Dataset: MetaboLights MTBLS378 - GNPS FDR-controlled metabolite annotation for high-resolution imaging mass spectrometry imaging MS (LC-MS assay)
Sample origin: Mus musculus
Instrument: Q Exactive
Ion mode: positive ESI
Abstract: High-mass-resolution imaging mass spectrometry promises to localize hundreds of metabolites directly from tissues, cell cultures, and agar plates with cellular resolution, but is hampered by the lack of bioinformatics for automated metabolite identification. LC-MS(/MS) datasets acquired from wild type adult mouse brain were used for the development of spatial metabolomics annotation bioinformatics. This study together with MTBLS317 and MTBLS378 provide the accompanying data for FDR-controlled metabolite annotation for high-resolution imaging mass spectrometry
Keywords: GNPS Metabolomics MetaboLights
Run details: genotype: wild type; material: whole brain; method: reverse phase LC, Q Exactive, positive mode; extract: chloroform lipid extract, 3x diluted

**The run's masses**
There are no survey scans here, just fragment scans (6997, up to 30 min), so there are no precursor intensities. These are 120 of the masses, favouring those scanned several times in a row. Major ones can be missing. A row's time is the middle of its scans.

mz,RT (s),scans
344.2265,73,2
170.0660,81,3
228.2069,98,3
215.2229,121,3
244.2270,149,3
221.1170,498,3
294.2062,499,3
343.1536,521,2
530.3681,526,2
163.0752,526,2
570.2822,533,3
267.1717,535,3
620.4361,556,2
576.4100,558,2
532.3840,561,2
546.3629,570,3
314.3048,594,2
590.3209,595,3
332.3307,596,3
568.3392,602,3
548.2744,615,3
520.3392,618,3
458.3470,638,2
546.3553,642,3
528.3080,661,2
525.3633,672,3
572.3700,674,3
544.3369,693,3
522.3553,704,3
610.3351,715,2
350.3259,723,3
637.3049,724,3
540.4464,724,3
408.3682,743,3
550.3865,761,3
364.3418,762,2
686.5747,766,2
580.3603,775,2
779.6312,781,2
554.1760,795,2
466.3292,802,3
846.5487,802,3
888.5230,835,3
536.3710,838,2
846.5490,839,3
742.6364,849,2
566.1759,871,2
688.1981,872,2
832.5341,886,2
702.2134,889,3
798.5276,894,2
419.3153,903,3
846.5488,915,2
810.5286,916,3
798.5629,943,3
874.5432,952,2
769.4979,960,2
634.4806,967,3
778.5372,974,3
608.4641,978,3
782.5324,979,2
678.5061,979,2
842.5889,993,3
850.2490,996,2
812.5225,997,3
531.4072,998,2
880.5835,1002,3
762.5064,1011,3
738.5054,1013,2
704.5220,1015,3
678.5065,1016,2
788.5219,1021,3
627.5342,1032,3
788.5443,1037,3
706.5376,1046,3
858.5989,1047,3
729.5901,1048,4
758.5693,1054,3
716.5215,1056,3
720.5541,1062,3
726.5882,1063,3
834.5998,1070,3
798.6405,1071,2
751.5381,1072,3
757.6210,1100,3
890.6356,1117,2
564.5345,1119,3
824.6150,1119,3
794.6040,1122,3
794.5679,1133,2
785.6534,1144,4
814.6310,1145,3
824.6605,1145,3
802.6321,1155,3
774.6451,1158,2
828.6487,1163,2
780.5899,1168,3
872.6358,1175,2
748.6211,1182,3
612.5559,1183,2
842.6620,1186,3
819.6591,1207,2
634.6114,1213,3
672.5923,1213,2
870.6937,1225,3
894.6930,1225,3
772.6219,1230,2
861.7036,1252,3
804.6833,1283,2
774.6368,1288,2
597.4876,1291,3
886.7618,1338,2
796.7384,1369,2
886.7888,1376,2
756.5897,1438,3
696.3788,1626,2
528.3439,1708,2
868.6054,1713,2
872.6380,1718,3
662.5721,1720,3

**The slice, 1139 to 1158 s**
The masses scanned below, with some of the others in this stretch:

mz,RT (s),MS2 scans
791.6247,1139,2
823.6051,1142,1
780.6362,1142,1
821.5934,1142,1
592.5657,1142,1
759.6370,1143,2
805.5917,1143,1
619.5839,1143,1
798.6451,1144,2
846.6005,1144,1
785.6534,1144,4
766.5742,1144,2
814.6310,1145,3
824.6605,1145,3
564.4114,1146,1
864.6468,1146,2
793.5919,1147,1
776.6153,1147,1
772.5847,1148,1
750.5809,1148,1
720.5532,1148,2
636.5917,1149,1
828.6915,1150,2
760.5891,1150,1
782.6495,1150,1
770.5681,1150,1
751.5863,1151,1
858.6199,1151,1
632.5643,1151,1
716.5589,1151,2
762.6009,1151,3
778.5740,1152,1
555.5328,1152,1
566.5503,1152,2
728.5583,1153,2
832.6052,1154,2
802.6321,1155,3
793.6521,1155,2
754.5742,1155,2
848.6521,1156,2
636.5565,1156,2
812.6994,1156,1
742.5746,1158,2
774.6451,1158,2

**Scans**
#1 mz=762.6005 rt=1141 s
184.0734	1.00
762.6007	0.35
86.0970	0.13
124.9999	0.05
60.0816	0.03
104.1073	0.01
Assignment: Fragments: 124.9999 C2H6O4P+, 86.0970 C5H12N+. Lipid: PC 34:0 (C42H84NO8P, [M+H]+).

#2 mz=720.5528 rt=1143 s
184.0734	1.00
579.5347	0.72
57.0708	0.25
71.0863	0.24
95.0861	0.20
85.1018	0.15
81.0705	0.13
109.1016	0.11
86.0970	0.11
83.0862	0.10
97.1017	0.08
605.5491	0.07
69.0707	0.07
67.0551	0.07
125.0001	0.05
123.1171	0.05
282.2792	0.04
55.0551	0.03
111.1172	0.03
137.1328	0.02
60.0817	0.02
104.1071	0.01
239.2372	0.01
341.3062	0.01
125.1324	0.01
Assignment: Assigned ions: 579.5347 C37H71O4+, 95.0861 C7H11+, 85.1018 C6H13+, 81.0705 C6H9+, 71.0863 C5H11+, 57.0708 C4H9+. Composition C39H79NO8P+; not identified further. Class: Glycerophospholipids.

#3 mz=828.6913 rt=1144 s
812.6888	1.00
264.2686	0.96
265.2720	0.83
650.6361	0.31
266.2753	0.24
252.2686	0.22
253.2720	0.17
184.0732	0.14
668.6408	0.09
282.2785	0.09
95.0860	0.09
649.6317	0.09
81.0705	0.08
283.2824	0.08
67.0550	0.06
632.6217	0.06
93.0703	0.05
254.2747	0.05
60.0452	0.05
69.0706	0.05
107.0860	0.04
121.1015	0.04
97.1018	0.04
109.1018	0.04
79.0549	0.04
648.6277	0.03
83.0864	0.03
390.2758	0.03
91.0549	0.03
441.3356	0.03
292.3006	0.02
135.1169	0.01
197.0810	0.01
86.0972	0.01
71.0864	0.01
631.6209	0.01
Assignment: Peaks explained: 649.6317 C46H81O+, 264.2686 C18H34N+, 252.2686 C17H34N+, 95.0860 C7H11+. Composition C48H94NO9+; not identified further. Some main peaks are unassigned, so the spectrum may be mixed.

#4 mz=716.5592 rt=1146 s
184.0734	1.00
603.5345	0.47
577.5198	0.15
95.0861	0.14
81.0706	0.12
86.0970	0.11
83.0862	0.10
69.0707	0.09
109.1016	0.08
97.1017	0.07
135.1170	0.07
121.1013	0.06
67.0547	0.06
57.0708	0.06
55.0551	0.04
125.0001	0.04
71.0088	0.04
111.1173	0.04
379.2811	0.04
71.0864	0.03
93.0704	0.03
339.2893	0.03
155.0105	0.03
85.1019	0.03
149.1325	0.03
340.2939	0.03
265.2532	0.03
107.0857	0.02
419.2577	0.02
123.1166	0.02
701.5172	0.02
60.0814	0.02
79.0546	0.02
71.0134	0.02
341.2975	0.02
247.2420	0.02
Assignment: Fragment formulas: 577.5198 C37H69O4+, 95.0861 C7H11+, 81.0706 C6H9+. Level 3: PC O-32:2 | C40H78NO7P | [M+H]+.

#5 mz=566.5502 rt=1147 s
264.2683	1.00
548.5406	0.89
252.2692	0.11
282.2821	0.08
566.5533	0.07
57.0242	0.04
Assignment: Assigned product ions: 548.5406 C36H70NO2+, 252.2692 C17H34N+. The fragments point to ceramide: Cer 18:1;O2/18:0, C36H71NO3, [M+H]+.

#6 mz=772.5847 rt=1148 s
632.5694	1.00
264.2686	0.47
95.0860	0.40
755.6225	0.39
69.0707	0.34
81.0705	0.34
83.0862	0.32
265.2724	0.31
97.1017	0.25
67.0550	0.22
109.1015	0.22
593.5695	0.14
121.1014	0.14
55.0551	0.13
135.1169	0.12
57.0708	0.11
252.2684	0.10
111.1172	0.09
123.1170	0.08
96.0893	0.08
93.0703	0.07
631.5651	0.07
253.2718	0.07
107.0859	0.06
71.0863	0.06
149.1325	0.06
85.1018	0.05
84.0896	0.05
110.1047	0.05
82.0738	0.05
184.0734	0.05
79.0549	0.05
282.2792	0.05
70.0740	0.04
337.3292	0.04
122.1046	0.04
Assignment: [M+H]+ of PE 38:2, C43H82NO8P.

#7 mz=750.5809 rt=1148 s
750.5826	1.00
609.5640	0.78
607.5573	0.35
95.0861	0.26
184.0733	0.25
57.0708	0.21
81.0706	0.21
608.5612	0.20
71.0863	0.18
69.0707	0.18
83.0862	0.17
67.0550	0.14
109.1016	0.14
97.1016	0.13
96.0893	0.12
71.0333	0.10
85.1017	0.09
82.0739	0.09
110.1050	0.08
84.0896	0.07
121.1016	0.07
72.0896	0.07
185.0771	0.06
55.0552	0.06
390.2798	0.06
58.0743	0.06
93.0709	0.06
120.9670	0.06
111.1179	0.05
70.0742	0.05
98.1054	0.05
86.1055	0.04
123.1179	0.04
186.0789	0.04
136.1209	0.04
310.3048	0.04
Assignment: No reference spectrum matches. Tentative formulas, best first: C44H81NO6P+ 0.19. Losses from the precursor: C2H8NO4P to 609.5640. Small ions: 95.0861 C7H11+, 83.0862 C6H11+, 81.0706 C6H9+, 71.0863 C5H11+, 69.0707 C5H9+.

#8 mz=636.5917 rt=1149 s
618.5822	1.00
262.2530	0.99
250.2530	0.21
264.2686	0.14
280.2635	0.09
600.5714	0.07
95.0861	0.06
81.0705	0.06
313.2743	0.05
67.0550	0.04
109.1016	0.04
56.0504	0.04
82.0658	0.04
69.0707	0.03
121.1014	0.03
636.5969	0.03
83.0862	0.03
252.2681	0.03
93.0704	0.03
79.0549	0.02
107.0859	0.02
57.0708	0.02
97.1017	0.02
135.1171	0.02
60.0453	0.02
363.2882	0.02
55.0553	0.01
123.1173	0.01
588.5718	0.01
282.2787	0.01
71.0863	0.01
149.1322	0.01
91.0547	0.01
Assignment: Fragment formulas: 618.5822 C40H76NO3+, 264.2686 C18H34N+, 262.2530 C18H32N+, 250.2530 C17H32N+. Probably Cer 40:2;O3, C40H77NO4, as [M+H]+.

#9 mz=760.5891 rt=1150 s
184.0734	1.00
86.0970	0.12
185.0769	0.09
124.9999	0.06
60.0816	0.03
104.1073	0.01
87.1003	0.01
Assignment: Fragments: 124.9999 C2H6O4P+, 86.0970 C5H12N+. Ion C42H83NO8P+, likely [M+H]+ of C42H82NO8P; structure open. Class: Glycerophospholipids.

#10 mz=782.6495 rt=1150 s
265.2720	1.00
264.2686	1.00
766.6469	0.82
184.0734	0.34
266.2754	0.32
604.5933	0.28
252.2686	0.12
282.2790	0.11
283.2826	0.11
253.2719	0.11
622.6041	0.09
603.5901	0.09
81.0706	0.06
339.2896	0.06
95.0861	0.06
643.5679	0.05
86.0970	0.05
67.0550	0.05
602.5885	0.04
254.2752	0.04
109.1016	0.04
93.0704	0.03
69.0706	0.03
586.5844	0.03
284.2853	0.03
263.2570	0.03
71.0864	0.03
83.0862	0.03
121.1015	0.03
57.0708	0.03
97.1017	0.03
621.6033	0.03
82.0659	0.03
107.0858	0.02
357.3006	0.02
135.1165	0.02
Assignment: Assigned product ions: 264.2686 C18H34N+, 252.2686 C17H34N+. Level 3: HexCer 18:1;O2/22:1 | C46H87NO8 | [M+H]+. Double-bond positions are not determined.

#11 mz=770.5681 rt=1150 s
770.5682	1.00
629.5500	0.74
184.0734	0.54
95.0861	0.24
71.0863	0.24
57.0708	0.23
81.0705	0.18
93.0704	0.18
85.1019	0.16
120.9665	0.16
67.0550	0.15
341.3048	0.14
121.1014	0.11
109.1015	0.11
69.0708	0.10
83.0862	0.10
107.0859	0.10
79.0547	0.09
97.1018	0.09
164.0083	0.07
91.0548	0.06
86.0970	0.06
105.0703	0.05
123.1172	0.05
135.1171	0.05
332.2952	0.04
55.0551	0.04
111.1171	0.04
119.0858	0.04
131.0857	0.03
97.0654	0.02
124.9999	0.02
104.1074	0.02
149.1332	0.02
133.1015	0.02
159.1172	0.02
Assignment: Peaks explained: 95.0861 C7H11+, 71.0863 C5H11+, 57.0708 C4H9+. Composition C43H81NO8P+; not identified further. Class: Glycerophospholipids.

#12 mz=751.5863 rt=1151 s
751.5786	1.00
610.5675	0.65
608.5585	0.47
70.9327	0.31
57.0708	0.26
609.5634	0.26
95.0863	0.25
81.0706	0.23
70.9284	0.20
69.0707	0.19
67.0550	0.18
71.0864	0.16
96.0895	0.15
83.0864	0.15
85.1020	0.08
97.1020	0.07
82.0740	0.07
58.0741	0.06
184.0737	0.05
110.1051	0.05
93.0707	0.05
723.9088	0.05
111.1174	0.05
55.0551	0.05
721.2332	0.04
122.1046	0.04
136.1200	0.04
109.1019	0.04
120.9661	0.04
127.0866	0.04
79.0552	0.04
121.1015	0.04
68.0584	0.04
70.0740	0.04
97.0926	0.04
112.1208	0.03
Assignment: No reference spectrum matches. No confident formula. Small ions: 95.0863 C7H11+, 81.0706 C6H9+, 71.0864 C5H11+, 69.0707 C5H9+, 67.0550 C5H7+.

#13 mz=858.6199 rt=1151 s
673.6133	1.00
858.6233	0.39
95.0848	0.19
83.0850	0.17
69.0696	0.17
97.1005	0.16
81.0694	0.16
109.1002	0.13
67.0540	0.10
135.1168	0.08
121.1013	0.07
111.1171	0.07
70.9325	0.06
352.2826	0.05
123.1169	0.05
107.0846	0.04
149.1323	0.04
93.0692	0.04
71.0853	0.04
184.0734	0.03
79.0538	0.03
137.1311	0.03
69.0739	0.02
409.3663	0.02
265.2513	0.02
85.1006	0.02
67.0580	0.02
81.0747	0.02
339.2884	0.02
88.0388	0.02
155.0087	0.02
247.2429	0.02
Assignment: Fragments: 673.6133 C44H81O4+, 83.0850 C6H11+, 69.0696 C5H9+. Lipid: PS 41:2 (C47H88NO10P, [M+H]+). Sum composition; the individual chains are not resolved.

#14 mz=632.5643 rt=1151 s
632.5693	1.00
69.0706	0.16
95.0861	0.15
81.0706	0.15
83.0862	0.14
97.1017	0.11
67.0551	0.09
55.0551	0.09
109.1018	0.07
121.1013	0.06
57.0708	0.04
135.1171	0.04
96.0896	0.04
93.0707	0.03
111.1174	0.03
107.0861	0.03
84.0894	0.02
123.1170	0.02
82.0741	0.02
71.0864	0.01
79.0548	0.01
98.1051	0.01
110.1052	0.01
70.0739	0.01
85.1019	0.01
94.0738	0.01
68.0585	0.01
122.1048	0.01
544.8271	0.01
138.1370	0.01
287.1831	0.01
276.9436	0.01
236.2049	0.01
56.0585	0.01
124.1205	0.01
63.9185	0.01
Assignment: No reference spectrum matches. No confident formula. Small ions: 97.1017 C7H13+, 95.0861 C7H11+, 83.0862 C6H11+, 81.0706 C6H9+, 69.0706 C5H9+.

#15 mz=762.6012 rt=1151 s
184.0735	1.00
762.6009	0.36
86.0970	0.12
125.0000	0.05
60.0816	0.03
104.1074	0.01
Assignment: Fragments: 125.0000 C2H6O4P+, 86.0970 C5H12N+. PC 34:0, C42H84NO8P, [M+H]+; phosphatidylcholine by its class-specific fragments.

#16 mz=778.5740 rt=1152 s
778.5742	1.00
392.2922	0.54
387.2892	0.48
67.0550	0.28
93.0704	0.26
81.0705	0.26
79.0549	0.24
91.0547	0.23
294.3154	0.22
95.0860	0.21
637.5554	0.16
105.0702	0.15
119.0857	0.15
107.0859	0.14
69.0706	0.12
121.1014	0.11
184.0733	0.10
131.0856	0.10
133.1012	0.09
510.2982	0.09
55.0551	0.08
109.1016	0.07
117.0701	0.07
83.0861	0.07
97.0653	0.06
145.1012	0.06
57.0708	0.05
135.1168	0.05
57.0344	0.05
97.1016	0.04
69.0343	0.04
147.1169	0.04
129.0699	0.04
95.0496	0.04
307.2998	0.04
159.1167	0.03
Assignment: Fragments: 95.0860 C7H11+, 93.0704 C7H9+, 91.0547 C7H7+, 81.0705 C6H9+, 79.0549 C6H7+, 67.0550 C5H7+. Composition C45H81NO7P+; not identified further. Class: Glycerophospholipids.

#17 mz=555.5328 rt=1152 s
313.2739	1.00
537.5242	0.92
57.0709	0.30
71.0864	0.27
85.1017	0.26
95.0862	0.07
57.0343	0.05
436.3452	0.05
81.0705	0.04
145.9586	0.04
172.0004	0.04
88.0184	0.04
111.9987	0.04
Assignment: Peaks explained: 537.5242 C35H69O3+, 313.2739 C19H37O3+, 95.0862 C7H11+, 85.1017 C6H13+, 71.0864 C5H11+, 57.0709 C4H9+. Composition C35H71O4+; not identified further. Class: Glycerolipids.

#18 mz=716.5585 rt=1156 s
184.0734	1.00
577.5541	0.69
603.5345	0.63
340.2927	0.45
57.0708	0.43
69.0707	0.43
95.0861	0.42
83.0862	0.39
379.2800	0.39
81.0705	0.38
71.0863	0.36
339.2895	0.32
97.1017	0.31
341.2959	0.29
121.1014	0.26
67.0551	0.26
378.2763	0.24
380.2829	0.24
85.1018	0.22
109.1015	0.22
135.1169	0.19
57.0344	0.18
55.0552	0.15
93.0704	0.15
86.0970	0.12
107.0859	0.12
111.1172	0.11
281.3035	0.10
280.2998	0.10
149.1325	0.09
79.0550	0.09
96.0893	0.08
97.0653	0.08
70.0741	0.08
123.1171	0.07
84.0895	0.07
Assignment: Assigned product ions: 69.0707 C5H9+, 57.0708 C4H9+. Lipid: PC O-32:2 (C40H78NO7P, [M+H]+).

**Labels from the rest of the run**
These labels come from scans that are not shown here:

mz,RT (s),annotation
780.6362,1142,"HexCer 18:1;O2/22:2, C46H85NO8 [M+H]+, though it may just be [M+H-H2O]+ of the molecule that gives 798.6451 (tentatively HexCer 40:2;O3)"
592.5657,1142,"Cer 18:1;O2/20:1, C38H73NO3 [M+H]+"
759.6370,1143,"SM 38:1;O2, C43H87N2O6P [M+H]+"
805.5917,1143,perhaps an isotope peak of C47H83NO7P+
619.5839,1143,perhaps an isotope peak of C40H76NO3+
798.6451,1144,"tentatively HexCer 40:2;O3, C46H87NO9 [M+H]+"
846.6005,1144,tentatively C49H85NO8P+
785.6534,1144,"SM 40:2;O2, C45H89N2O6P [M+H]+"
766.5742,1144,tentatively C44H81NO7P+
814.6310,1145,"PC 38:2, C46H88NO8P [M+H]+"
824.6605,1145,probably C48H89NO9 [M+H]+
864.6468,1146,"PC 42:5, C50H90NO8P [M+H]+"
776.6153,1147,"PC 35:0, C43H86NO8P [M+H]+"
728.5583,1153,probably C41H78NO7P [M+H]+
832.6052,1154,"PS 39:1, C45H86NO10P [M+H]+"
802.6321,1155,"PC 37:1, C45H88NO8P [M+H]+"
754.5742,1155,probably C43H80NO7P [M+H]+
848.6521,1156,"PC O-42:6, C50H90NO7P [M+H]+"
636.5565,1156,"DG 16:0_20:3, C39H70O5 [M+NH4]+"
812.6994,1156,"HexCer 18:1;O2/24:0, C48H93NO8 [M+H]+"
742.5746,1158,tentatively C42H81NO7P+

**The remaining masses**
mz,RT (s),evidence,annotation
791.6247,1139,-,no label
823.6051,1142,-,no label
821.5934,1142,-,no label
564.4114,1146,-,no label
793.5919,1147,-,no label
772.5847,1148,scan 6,"PE 38:2, C43H82NO8P [M+H]+"
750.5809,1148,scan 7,no label
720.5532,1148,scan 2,C39H79NO8P+
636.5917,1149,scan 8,"likely Cer 40:2;O3, C40H77NO4 [M+H]+"
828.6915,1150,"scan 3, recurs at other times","probably C48H94NO9+ (the spectrum may be mixed) (perhaps background, or a peak's tail)"
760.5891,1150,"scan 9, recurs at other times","probably C42H82NO8P [M+H]+ (perhaps background, or a peak's tail)"
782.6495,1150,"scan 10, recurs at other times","HexCer 18:1;O2/22:1, C46H87NO8 [M+H]+ (perhaps background, or a peak's tail)"
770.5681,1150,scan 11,C43H81NO8P+
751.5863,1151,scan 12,no label
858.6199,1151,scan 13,"PS 41:2, C47H88NO10P [M+H]+"
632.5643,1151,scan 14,no label
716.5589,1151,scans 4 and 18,"PC O-32:2, C40H78NO7P [M+H]+"
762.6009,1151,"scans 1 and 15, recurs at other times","PC 34:0, C42H84NO8P [M+H]+ (perhaps background, or a peak's tail)"
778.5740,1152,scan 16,C45H81NO7P+
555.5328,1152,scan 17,C35H71O4+
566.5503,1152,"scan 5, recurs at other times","Cer 18:1;O2/18:0, C36H71NO3 [M+H]+ (perhaps background, or a peak's tail)"
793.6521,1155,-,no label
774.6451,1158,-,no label